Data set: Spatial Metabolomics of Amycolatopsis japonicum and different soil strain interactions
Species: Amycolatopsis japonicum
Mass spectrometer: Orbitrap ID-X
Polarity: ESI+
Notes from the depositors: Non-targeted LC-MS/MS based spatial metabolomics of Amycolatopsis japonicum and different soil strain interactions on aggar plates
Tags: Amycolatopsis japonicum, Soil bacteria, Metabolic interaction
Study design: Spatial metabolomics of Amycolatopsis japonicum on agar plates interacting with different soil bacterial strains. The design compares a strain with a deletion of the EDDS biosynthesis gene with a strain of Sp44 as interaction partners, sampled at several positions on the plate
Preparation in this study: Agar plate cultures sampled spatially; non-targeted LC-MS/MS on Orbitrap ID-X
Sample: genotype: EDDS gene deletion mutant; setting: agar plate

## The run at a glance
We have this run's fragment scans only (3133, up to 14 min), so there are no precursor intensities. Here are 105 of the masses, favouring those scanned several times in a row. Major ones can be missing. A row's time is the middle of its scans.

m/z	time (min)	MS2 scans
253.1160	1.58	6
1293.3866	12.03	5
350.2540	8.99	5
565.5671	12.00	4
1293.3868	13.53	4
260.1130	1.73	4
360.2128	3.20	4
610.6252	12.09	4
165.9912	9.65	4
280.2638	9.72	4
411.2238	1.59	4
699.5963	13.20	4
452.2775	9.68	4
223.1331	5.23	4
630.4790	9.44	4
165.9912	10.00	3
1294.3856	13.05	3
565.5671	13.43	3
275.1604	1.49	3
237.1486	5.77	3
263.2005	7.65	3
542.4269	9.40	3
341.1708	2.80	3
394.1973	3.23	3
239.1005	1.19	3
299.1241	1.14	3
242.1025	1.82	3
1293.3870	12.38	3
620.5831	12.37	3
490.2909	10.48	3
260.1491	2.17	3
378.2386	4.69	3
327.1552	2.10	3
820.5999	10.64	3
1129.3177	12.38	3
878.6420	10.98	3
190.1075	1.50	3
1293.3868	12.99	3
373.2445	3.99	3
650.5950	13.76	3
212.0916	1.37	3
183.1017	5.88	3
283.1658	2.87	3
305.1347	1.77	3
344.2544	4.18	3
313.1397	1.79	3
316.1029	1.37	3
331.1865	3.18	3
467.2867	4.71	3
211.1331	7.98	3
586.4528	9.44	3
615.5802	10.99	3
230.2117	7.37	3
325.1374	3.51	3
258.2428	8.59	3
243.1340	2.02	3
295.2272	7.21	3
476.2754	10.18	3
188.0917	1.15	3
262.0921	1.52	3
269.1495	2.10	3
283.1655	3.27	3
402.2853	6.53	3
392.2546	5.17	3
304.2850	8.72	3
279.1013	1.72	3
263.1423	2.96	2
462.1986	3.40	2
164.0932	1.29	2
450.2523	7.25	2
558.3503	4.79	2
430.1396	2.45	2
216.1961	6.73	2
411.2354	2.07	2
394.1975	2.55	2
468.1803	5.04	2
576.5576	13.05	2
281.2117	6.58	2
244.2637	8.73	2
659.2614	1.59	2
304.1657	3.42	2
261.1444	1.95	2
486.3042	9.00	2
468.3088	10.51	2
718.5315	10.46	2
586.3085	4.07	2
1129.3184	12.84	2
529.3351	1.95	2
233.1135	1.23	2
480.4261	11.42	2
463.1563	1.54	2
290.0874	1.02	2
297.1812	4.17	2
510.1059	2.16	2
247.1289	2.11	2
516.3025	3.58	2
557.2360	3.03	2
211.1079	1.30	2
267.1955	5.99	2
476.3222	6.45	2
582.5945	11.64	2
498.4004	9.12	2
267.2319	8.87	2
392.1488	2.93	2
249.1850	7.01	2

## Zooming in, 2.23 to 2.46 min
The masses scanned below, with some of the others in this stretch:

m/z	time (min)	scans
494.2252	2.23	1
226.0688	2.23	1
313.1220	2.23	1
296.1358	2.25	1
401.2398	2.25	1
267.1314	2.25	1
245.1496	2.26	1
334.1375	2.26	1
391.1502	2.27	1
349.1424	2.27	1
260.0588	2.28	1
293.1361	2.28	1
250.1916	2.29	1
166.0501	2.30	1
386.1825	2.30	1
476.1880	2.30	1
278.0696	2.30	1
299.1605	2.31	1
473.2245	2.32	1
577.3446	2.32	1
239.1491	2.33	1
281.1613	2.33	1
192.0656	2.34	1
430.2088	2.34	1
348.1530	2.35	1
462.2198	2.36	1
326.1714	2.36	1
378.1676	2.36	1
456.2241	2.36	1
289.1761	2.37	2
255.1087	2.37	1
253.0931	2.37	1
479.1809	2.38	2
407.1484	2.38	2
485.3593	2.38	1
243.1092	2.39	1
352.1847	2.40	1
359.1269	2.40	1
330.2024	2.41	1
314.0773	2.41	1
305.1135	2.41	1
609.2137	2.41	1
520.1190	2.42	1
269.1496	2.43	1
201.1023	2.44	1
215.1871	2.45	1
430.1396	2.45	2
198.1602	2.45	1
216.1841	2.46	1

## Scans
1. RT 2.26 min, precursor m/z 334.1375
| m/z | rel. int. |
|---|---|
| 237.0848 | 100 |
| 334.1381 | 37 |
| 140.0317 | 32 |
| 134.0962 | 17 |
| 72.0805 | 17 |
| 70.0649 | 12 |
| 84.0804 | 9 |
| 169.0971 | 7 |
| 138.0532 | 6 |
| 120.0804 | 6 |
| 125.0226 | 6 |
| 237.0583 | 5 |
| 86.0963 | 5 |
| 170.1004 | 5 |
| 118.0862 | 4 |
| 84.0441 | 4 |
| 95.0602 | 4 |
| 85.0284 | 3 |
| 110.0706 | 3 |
Ion C14H21N3NaO5+, likely [M+Na]+ of C14H21N3O5; structure open. Likely class: Polypeptides.
Ranked candidates for C14H21N3O5 [M+Na]+:
CC(=O)NCC(=O)N1CCCC1C(=O)N1CCCC1C(=O)O (in silico): 0.15
CC(NC=O)C(=O)N1CCCC1C(=O)N1CCCC1C(=O)O (in silico): 0.04
other: 0.81
Peak assignments:
334.1381 = C14H21N3NaO5+ (precursor)
237.0848 = C9H14N2NaO4+ loss of C5H7NO
169.0971 = C8H13N2O2+
140.0317 = C4H7NNaO3+
138.0532 = C5H9NNaO2+
134.0962 = C9H12N+
125.0226 = C6H5O3+
120.0804 = C8H10N+
118.0862 = C5H12NO2+
86.0963 = C5H12N+
84.0804 = C5H10N+
72.0805 = C4H10N+
70.0649 = C4H8N+

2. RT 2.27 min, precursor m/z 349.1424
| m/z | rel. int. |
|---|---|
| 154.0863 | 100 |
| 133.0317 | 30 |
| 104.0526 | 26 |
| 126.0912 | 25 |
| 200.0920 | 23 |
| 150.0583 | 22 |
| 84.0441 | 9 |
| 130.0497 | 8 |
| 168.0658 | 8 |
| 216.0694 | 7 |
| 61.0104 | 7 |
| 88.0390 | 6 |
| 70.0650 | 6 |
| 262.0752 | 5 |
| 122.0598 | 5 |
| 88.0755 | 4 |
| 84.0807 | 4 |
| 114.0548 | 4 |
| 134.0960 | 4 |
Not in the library, but it fragments like gamma-Glutamylmethionine (CSCCC(N=C(O)CCC(N)C(=O)O)C(=O)O) offset by +70.0419 = +C4H6O. Formula C14H24N2O6S, [M+H]+. The scaffold is a hypothesis.
Peak assignments:
262.0752 = C10H16NO5S+ loss of C4H9NO
216.0694 = C9H14NO3S+
200.0920 = C9H14NO4+
168.0658 = C8H10NO3+
154.0863 = C8H12NO2+
150.0583 = C5H12NO2S+
133.0317 = C5H9O2S+
130.0497 = C5H8NO3+
126.0912 = C7H12NO+
122.0598 = C7H8NO+
104.0526 = C4H10NS+
84.0441 = C4H6NO+
61.0104 = C2H5S+

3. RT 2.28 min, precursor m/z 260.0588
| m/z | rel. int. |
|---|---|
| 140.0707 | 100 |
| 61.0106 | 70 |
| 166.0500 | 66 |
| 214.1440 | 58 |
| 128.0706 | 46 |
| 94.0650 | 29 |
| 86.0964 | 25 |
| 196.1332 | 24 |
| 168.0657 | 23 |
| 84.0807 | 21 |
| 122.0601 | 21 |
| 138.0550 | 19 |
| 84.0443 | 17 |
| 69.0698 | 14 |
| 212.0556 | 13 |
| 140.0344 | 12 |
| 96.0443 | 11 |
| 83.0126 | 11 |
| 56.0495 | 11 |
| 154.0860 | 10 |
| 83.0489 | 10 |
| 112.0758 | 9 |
Ion C10H14NO5S+, likely [M+H]+ of C10H13NO5S; structure open. A better scan would help confirm this.
Peak assignments:
212.0556 = C9H10NO5+ loss of CH4S
168.0657 = C8H10NO3+ loss of C2H4O2S
166.0500 = C8H8NO3+ loss of C2H6O2S
154.0860 = C8H12NO2+
140.0707 = C7H10NO2+
140.0344 = C6H6NO3+
138.0550 = C7H8NO2+
128.0706 = C6H10NO2+
122.0601 = C7H8NO+
112.0758 = C6H10NO+
96.0443 = C5H6NO+
94.0650 = C6H8N+
84.0807 = C5H10N+
84.0443 = C4H6NO+
83.0489 = C5H7O+
83.0126 = C4H3O2+
69.0698 = C5H9+
61.0106 = C2H5S+
56.0495 = C3H6N+

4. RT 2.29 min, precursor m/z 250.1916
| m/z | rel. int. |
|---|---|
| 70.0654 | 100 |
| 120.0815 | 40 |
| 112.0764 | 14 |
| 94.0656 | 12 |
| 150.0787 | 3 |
Ion C14H24N3O+, likely [M+H]+ of C14H23N3O; structure open.
Peak assignments:
120.0815 = C8H10N+
112.0764 = C6H10NO+
94.0656 = C6H8N+
70.0654 = C4H8N+

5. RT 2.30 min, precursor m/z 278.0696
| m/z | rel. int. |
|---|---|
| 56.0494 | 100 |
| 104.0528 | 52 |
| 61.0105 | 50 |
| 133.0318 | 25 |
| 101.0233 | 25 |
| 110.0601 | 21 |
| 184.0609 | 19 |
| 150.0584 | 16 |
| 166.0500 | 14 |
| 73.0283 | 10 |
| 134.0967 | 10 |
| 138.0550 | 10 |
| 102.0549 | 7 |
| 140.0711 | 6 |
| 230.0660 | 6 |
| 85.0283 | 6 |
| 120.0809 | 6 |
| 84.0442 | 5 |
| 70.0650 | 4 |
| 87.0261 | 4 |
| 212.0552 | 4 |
Ion C10H16NO6S+, likely [M+H]+ of C10H15NO6S; structure open.
Ranked candidates for C10H15NO6S [M+H]+:
CSCCC(NC(=O)CCC(=O)C(=O)O)C(=O)O (in silico): 0.11
CSCCC(NC(=O)C(=O)CCC(=O)O)C(=O)O (in silico): 0.05
other: 0.84
Peak assignments:
230.0660 = C9H12NO6+ loss of CH4S
184.0609 = C8H10NO4+ loss of C2H6O2S
166.0500 = C8H8NO3+
150.0584 = C5H12NO2S+
140.0711 = C7H10NO2+
138.0550 = C7H8NO2+
134.0967 = C9H12N+
133.0318 = C5H9O2S+
120.0809 = C8H10N+
110.0601 = C6H8NO+
104.0528 = C4H10NS+
102.0549 = C4H8NO2+
101.0233 = C4H5O3+
87.0261 = C4H7S+
85.0283 = C4H5O2+
84.0442 = C4H6NO+
73.0283 = C3H5O2+
70.0650 = C4H8N+
61.0105 = C2H5S+
56.0494 = C3H6N+

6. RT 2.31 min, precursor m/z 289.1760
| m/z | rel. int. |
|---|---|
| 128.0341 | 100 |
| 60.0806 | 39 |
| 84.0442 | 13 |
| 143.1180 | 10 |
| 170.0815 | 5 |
Best ion formula, uncertain: C13H25N2O5+.
Peak assignments:
170.0815 = C8H12NO3+
143.1180 = C7H15N2O+
128.0341 = C5H6NO3+
84.0442 = C4H6NO+
60.0806 = C3H10N+

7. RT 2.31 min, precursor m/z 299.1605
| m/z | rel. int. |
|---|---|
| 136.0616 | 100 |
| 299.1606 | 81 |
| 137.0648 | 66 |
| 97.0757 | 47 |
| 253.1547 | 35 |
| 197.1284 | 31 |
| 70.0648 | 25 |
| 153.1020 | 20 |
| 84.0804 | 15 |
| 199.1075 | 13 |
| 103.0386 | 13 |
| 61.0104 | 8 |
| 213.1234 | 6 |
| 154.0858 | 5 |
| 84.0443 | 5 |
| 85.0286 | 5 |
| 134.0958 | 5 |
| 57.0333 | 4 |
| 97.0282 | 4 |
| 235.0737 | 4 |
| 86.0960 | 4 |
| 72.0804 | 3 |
Precursor loses CH2O2 to 253.1547, C6H10O4 to 153.1020. By mass alone: 154.0858 C8H12NO2+, 153.1020 C8H13N2O+, 136.0616 C5H6N5+, 103.0386 C4H7O3+, 97.0757 C5H9N2+, 84.0804 C5H10N+, 70.0648 C4H8N+. Commonly read as 136.0616 (protonated adenine), 70.0648 (proline immonium), though other structures fit. No formula scored well. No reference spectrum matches.

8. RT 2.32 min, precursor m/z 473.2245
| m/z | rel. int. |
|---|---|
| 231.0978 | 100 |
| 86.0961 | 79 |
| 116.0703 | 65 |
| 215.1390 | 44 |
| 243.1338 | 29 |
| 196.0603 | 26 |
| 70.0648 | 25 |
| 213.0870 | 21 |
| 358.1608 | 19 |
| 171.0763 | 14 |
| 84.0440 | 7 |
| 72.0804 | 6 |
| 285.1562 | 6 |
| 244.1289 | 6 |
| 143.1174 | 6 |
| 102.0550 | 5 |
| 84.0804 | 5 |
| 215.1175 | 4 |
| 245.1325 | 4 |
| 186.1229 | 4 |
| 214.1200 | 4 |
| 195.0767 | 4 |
Ion C20H33N4O9+, likely [M+H]+ of C20H32N4O9; structure open. Likely class: Polypeptides.
Ranked candidates for C20H32N4O9 [M+H]+:
CC(C)CC(N)C(=O)NC(CCC(=O)O)C(=O)NC(CC(=O)O)C(=O)N1CCCC1C(=O)O (in silico): 0.09
CCC(C)C(N)C(=O)NC(CCC(=O)O)C(=O)NC(CC(=O)O)C(=O)N1CCCC1C(=O)O (in silico): 0.07
other: 0.84
Peak assignments:
358.1608 = C15H24N3O7+
285.1562 = C12H21N4O4+
244.1289 = C10H18N3O4+
243.1338 = C11H19N2O4+
231.0978 = C9H15N2O5+
215.1390 = C10H19N2O3+
215.1175 = C13H15N2O+
213.0870 = C9H13N2O4+
196.0603 = C9H10NO4+
186.1229 = C8H16N3O2+
171.0763 = C7H11N2O3+
143.1174 = C7H15N2O+
116.0703 = C5H10NO2+
102.0550 = C4H8NO2+
86.0961 = C5H12N+
84.0804 = C5H10N+
84.0440 = C4H6NO+
72.0804 = C4H10N+
70.0648 = C4H8N+

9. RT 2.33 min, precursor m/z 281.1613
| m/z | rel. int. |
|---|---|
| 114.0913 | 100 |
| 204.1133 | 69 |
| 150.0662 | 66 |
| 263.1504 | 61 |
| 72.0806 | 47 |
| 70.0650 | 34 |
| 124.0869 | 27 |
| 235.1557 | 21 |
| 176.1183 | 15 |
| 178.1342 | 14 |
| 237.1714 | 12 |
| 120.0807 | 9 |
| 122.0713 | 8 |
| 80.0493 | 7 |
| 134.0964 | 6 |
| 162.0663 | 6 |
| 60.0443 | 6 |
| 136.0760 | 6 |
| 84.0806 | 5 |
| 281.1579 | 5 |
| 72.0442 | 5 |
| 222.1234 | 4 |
Ion C13H21N4O3+, likely [M+H]+ of C13H20N4O3; structure open.
Peak assignments:
281.1579 = C13H21N4O3+ (precursor)
263.1504 = C13H19N4O2+ loss of H2O
237.1714 = C12H21N4O+ loss of CO2
235.1557 = C12H19N4O+ loss of CH2O2
222.1234 = C11H16N3O2+ loss of C2H5NO
204.1133 = C11H14N3O+ loss of C2H7NO2
178.1342 = C10H16N3+
176.1183 = C10H14N3+
162.0663 = C8H8N3O+
150.0662 = C7H8N3O+
136.0760 = C8H10NO+
134.0964 = C9H12N+
124.0869 = C6H10N3+
122.0713 = C6H8N3+
120.0807 = C8H10N+
114.0913 = C6H12NO+
84.0806 = C5H10N+
80.0493 = C5H6N+
72.0806 = C4H10N+
72.0442 = C3H6NO+
70.0650 = C4H8N+
60.0443 = C2H6NO+

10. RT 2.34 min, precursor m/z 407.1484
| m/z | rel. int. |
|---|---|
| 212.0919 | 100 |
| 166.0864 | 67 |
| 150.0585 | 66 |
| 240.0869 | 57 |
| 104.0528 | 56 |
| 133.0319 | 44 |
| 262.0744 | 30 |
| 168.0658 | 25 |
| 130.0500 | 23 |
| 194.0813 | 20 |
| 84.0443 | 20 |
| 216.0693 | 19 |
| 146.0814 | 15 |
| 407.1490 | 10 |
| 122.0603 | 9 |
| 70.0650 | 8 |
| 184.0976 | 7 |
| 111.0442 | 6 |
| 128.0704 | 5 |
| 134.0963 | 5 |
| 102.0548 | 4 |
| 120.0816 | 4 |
Tentative formulas, best first: C16H27N2O8S+ 0.65. If right, neutral C16H26N2O8S, [M+H]+. If C16H27N2O8S+: fragment formulas: 262.0744 C10H16NO5S+, 240.0869 C11H14NO5+, 216.0693 C9H14NO3S+, 212.0919 C10H14NO4+, 194.0813 C10H12NO3+, 184.0976 C9H14NO3+, 168.0658 C8H10NO3+, 166.0864 C9H12NO2+, 150.0585 C5H12NO2S+, 146.0814 C6H12NO3+, 134.0963 C9H12N+, 133.0319 C5H9O2S+, 130.0500 C5H8NO3+, 128.0704 C6H10NO2+, 122.0603 C7H8NO+, 111.0442 C6H7O2+, 104.0528 C4H10NS+, 102.0548 C4H8NO2+, 84.0443 C4H6NO+, 70.0650 C4H8N+. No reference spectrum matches.

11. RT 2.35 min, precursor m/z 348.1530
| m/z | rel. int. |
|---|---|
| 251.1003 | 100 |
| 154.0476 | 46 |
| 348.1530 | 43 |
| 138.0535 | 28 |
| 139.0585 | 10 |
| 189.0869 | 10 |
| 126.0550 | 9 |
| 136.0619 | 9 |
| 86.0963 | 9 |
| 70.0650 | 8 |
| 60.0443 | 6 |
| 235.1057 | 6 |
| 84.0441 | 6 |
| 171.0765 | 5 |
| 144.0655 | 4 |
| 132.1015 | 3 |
Ion C15H23N3NaO5+, likely [M+Na]+ of C15H23N3O5; structure open.
Ranked candidates for C15H23N3O5 [M+Na]+:
O=C(O)C1CCCN1C(=O)C1CCCN1C(=O)C1CC(O)CN1: 0.17
CC(=O)NC(C)C(=O)N1CCCC1C(=O)N1CCCC1C(=O)O (in silico): 0.05
other: 0.78
Peak assignments:
348.1530 = C15H23N3NaO5+ (precursor)
251.1003 = C10H16N2NaO4+ loss of C5H7NO
235.1057 = C10H16N2NaO3+
189.0869 = C7H13N2O4+
171.0765 = C7H11N2O3+
154.0476 = C5H9NNaO3+
126.0550 = C6H8NO2+
86.0963 = C5H12N+
84.0441 = C4H6NO+
70.0650 = C4H8N+
60.0443 = C2H6NO+

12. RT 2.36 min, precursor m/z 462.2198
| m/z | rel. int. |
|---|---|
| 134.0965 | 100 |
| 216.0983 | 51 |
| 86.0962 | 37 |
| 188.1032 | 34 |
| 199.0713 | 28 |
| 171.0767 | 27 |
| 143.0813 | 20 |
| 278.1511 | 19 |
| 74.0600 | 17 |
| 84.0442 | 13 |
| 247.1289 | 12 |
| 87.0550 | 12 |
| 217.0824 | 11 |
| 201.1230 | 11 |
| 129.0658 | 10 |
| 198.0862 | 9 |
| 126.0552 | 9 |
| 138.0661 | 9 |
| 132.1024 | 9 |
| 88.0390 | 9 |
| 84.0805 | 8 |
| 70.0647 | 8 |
Ion C18H32N5O9+, likely [M+H]+ of C18H31N5O9; structure open.
Peak assignments:
247.1289 = C10H19N2O5+
217.0824 = C8H13N2O5+
216.0983 = C8H14N3O4+
201.1230 = C9H17N2O3+
199.0713 = C8H11N2O4+
198.0862 = C8H12N3O3+
188.1032 = C7H14N3O3+
171.0767 = C7H11N2O3+
143.0813 = C6H11N2O2+
138.0661 = C6H8N3O+
134.0965 = C9H12N+
132.1024 = C6H14NO2+
129.0658 = C5H9N2O2+
126.0552 = C6H8NO2+
88.0390 = C3H6NO2+
87.0550 = C3H7N2O+
86.0962 = C5H12N+
84.0805 = C5H10N+
84.0442 = C4H6NO+
74.0600 = C3H8NO+
70.0647 = C4H8N+

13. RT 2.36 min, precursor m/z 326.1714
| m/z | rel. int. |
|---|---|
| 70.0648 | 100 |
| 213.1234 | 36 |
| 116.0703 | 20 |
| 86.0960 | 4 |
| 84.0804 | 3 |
Appears at about the same time as scan 11, and the two masses fit one molecule, C15H23N3O5, as [M+Na]+ there and [M+H]+ here. So this ion is probably C15H24N3O5+.
Peak assignments:
213.1234 = C10H17N2O3+
116.0703 = C5H10NO2+
70.0648 = C4H8N+

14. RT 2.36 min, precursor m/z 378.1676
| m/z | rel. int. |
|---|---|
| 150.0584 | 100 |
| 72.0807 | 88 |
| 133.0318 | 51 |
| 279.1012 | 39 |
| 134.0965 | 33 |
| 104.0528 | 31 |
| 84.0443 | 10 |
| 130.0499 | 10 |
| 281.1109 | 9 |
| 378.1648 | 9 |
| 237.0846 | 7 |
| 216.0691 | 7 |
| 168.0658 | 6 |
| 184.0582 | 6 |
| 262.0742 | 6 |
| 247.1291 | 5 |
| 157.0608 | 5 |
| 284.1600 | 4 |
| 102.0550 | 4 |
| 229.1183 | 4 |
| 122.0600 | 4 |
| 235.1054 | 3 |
Ion C15H28N3O6S+, likely [M+H]+ of C15H27N3O6S; structure open. Likely class: Carboxylic acids and derivatives.
Ranked candidates for C15H27N3O6S [M+H]+:
CSCCC(NC(=O)CCC(NC(=O)C(N)C(C)C)C(=O)O)C(=O)O (in silico): 0.22
other: 0.78
Peak assignments:
378.1648 = C15H28N3O6S+ (precursor)
284.1600 = C13H22N3O4+ loss of C2H6O2S
279.1012 = C10H19N2O5S+ loss of C5H9NO
262.0742 = C10H16NO5S+
247.1291 = C10H19N2O5+
216.0691 = C9H14NO3S+
168.0658 = C8H10NO3+
157.0608 = C6H9N2O3+
150.0584 = C5H12NO2S+
134.0965 = C9H12N+
133.0318 = C5H9O2S+
130.0499 = C5H8NO3+
104.0528 = C4H10NS+
102.0550 = C4H8NO2+
84.0443 = C4H6NO+
72.0807 = C4H10N+

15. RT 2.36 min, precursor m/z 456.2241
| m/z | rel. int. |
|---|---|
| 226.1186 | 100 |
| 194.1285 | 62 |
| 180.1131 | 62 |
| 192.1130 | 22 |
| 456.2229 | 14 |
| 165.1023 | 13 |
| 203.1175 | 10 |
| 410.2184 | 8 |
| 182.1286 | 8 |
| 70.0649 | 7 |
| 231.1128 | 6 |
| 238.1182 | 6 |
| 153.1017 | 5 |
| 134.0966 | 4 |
Composition C23H30N5O5+; not identified further.
Peak assignments:
456.2229 = C23H30N5O5+ (precursor)
410.2184 = C22H28N5O3+ loss of CH2O2
238.1182 = C11H16N3O3+
231.1128 = C13H15N2O2+
226.1186 = C10H16N3O3+
203.1175 = C12H15N2O+
194.1285 = C10H16N3O+
192.1130 = C10H14N3O+
182.1286 = C9H16N3O+
180.1131 = C9H14N3O+
165.1023 = C9H13N2O+
153.1017 = C8H13N2O+
70.0649 = C4H8N+

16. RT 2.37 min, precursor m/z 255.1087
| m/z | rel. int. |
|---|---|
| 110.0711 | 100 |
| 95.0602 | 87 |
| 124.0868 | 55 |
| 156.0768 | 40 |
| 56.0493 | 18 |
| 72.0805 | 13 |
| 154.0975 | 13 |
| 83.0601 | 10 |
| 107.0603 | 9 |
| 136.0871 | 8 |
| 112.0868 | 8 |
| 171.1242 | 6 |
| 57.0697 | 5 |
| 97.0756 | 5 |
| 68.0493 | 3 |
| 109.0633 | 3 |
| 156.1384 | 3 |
Ion C10H15N4O4+, likely [M+H]+ of C10H14N4O4; structure open. Likely class: Carboxylic acids and derivatives.
Peak assignments:
171.1242 = C7H15N4O+ loss of C3O3
156.0768 = C6H10N3O2+ loss of C4H5NO2
154.0975 = C7H12N3O+
136.0871 = C7H10N3+
124.0868 = C6H10N3+
112.0868 = C5H10N3+
110.0711 = C5H8N3+
107.0603 = C6H7N2+
97.0756 = C5H9N2+
95.0602 = C5H7N2+
83.0601 = C4H7N2+
72.0805 = C4H10N+
57.0697 = C4H9+
56.0493 = C3H6N+

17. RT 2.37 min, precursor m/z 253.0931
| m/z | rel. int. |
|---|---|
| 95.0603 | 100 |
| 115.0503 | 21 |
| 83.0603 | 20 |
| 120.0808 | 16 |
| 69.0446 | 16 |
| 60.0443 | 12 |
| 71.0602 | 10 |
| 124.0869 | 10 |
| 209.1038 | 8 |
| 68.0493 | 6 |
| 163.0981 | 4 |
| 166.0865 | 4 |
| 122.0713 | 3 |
Ion C10H13N4O4+, likely [M+H]+ of C10H12N4O4; structure open.
Peak assignments:
209.1038 = C9H13N4O2+ loss of CO2
163.0981 = C8H11N4+ loss of C2H2O4
124.0869 = C6H10N3+
120.0808 = C8H10N+
115.0503 = C4H7N2O2+
95.0603 = C5H7N2+
83.0603 = C4H7N2+
71.0602 = C3H7N2+
69.0446 = C3H5N2+
68.0493 = C4H6N+
60.0443 = C2H6NO+

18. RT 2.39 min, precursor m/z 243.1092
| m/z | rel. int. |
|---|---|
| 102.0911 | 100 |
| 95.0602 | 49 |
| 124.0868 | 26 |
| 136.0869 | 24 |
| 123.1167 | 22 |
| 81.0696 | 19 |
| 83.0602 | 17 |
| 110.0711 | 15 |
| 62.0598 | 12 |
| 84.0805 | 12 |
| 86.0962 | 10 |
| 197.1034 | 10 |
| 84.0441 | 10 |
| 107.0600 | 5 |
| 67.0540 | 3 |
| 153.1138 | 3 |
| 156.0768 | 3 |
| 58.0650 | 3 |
Composition C9H15N4O4+; not identified further. Likely class: Carboxylic acids and derivatives.
Peak assignments:
197.1034 = C8H13N4O2+ loss of CH2O2
136.0869 = C7H10N3+
124.0868 = C6H10N3+
110.0711 = C5H8N3+
107.0600 = C6H7N2+
102.0911 = C5H12NO+
95.0602 = C5H7N2+
86.0962 = C5H12N+
84.0805 = C5H10N+
84.0441 = C4H6NO+
83.0602 = C4H7N2+
81.0696 = C6H9+
62.0598 = C2H8NO+

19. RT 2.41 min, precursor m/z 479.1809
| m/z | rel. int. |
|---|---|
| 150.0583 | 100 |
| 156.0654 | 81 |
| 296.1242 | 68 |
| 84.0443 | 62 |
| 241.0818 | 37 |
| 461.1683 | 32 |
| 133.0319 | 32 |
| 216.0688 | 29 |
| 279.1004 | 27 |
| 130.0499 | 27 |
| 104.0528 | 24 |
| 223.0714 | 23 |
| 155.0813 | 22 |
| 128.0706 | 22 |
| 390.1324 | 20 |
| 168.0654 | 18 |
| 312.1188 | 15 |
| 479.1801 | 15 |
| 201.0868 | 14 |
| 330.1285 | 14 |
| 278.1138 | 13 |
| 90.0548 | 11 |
Ion C18H31N4O9S+, likely [M+H]+ of C18H30N4O9S; structure open. Likely class: Carboxylic acids and derivatives.
Ranked candidates for C18H30N4O9S [M+H]+:
CSCCC(NC(=O)CCC(NC(=O)C(N)CCC(=O)NC(C)C(=O)O)C(=O)O)C(=O)O (in silico): 0.08
CSCCC(NC(=O)CCC(N)C(=O)NC(CCC(=O)NC(C)C(=O)O)C(=O)O)C(=O)O (in silico): 0.05
other: 0.87
Peak assignments:
479.1801 = C18H31N4O9S+ (precursor)
461.1683 = C18H29N4O8S+ loss of H2O
390.1324 = C15H24N3O7S+ loss of C3H7NO2
330.1285 = C13H20N3O7+
312.1188 = C13H18N3O6+
296.1242 = C13H18N3O5+
279.1004 = C10H19N2O5S+
278.1138 = C13H16N3O4+
241.0818 = C10H13N2O5+
223.0714 = C10H11N2O4+
216.0688 = C9H14NO3S+
201.0868 = C8H13N2O4+
168.0654 = C8H10NO3+
156.0654 = C7H10NO3+
155.0813 = C7H11N2O2+
150.0583 = C5H12NO2S+
133.0319 = C5H9O2S+
130.0499 = C5H8NO3+
128.0706 = C6H10NO2+
104.0528 = C4H10NS+
90.0548 = C3H8NO2+
84.0443 = C4H6NO+

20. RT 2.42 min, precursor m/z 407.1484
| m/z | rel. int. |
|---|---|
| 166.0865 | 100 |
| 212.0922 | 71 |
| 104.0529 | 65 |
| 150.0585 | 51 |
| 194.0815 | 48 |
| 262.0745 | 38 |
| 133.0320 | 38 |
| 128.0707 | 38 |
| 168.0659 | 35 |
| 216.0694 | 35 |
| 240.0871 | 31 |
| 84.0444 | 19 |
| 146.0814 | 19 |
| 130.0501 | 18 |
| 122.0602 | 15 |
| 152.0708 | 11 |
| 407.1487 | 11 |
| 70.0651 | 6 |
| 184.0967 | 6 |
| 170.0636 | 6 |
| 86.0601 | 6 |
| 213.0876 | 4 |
Tentative formulas, best first: C16H27N2O8S+ 0.58. If C16H27N2O8S+: assigned ions: 262.0745 C10H16NO5S+, 240.0871 C11H14NO5+, 216.0694 C9H14NO3S+, 212.0922 C10H14NO4+, 194.0815 C10H12NO3+, 184.0967 C9H14NO3+, 170.0636 C8H12NOS+, 168.0659 C8H10NO3+, 166.0865 C9H12NO2+, 152.0708 C8H10NO2+, 150.0585 C5H12NO2S+, 146.0814 C6H12NO3+, 133.0320 C5H9O2S+, 130.0501 C5H8NO3+, 128.0707 C6H10NO2+, 122.0602 C7H8NO+, 104.0529 C4H10NS+, 86.0601 C4H8NO+, 84.0444 C4H6NO+, 70.0651 C4H8N+. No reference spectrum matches.

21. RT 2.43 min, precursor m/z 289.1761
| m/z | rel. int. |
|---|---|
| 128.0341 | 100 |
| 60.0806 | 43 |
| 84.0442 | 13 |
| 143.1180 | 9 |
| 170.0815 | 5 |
Best ion formula, uncertain: C13H25N2O5+.
Peak assignments:
170.0815 = C8H12NO3+
143.1180 = C7H15N2O+
128.0341 = C5H6NO3+
84.0442 = C4H6NO+
60.0806 = C3H10N+

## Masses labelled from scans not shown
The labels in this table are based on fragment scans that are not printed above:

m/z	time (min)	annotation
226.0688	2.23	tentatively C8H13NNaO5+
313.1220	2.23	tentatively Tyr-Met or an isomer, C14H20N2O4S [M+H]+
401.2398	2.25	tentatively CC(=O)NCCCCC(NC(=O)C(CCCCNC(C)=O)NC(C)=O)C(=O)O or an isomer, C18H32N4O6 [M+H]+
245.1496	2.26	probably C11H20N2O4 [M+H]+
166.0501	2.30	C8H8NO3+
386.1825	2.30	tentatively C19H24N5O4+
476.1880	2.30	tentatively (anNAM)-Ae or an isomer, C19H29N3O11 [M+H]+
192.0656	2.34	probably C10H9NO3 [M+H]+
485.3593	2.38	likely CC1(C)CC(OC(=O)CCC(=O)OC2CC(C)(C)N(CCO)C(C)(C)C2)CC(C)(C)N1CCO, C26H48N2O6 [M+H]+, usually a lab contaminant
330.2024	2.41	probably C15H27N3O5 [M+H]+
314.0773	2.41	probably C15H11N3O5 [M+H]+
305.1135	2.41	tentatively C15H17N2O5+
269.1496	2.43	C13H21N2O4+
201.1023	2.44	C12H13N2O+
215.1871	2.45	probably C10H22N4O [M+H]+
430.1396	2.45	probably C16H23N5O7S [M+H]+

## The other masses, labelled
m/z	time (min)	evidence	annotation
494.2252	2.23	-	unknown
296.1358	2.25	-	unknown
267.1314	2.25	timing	probably [M+Na]+ of the molecule that gives 245.1496 (C11H20N2O4)
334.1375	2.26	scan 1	probably C14H21N3O5 [M+Na]+
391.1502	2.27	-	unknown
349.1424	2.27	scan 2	probably C14H24N2O6S [M+H]+
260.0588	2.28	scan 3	probably C10H13NO5S [M+H]+
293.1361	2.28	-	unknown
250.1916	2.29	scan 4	probably C14H23N3O [M+H]+
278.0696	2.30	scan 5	probably C10H15NO6S [M+H]+
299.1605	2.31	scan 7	unknown
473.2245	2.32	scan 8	probably C20H32N4O9 [M+H]+
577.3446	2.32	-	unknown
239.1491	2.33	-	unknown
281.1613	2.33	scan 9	probably C13H20N4O3 [M+H]+
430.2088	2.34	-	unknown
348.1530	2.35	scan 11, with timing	probably [M+Na]+ of the molecule that gives 326.1714 (C15H23N3O5)
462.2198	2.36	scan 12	probably C18H31N5O9 [M+H]+
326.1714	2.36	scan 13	probably C15H23N3O5 [M+H]+
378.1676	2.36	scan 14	probably C15H27N3O6S [M+H]+
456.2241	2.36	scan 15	C23H30N5O5+
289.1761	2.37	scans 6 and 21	tentatively C13H25N2O5+
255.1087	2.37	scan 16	probably C10H14N4O4 [M+H]+
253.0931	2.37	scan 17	probably C10H12N4O4 [M+H]+
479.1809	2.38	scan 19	probably C18H30N4O9S [M+H]+
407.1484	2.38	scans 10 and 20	unknown
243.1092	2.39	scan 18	C9H15N4O4+
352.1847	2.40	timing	probably [M+Na]+ of the molecule that gives 330.2024 (C15H27N3O5)
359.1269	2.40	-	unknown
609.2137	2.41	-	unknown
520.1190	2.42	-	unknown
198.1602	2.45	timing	probably [M+H-NH3]+ of the molecule that gives 215.1871 (C10H22N4O)
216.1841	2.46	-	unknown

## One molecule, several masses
- At 2.26 min, 2 masses probably come from one molecule, C11H20N2O4: 245.1496 [M+H]+ and 267.1314 [M+Na]+.
- At 2.36 min, 2 masses probably come from one molecule, C15H23N3O5: 326.1714 [M+H]+ and 348.1530 [M+Na]+.
- At 2.41 min, 2 masses probably come from one molecule, C15H27N3O5: 330.2024 [M+H]+ and 352.1847 [M+Na]+.
- At 2.45 min, 2 masses probably come from one molecule, C10H22N4O: 215.1871 [M+H]+ and 198.1602 [M+H-NH3]+.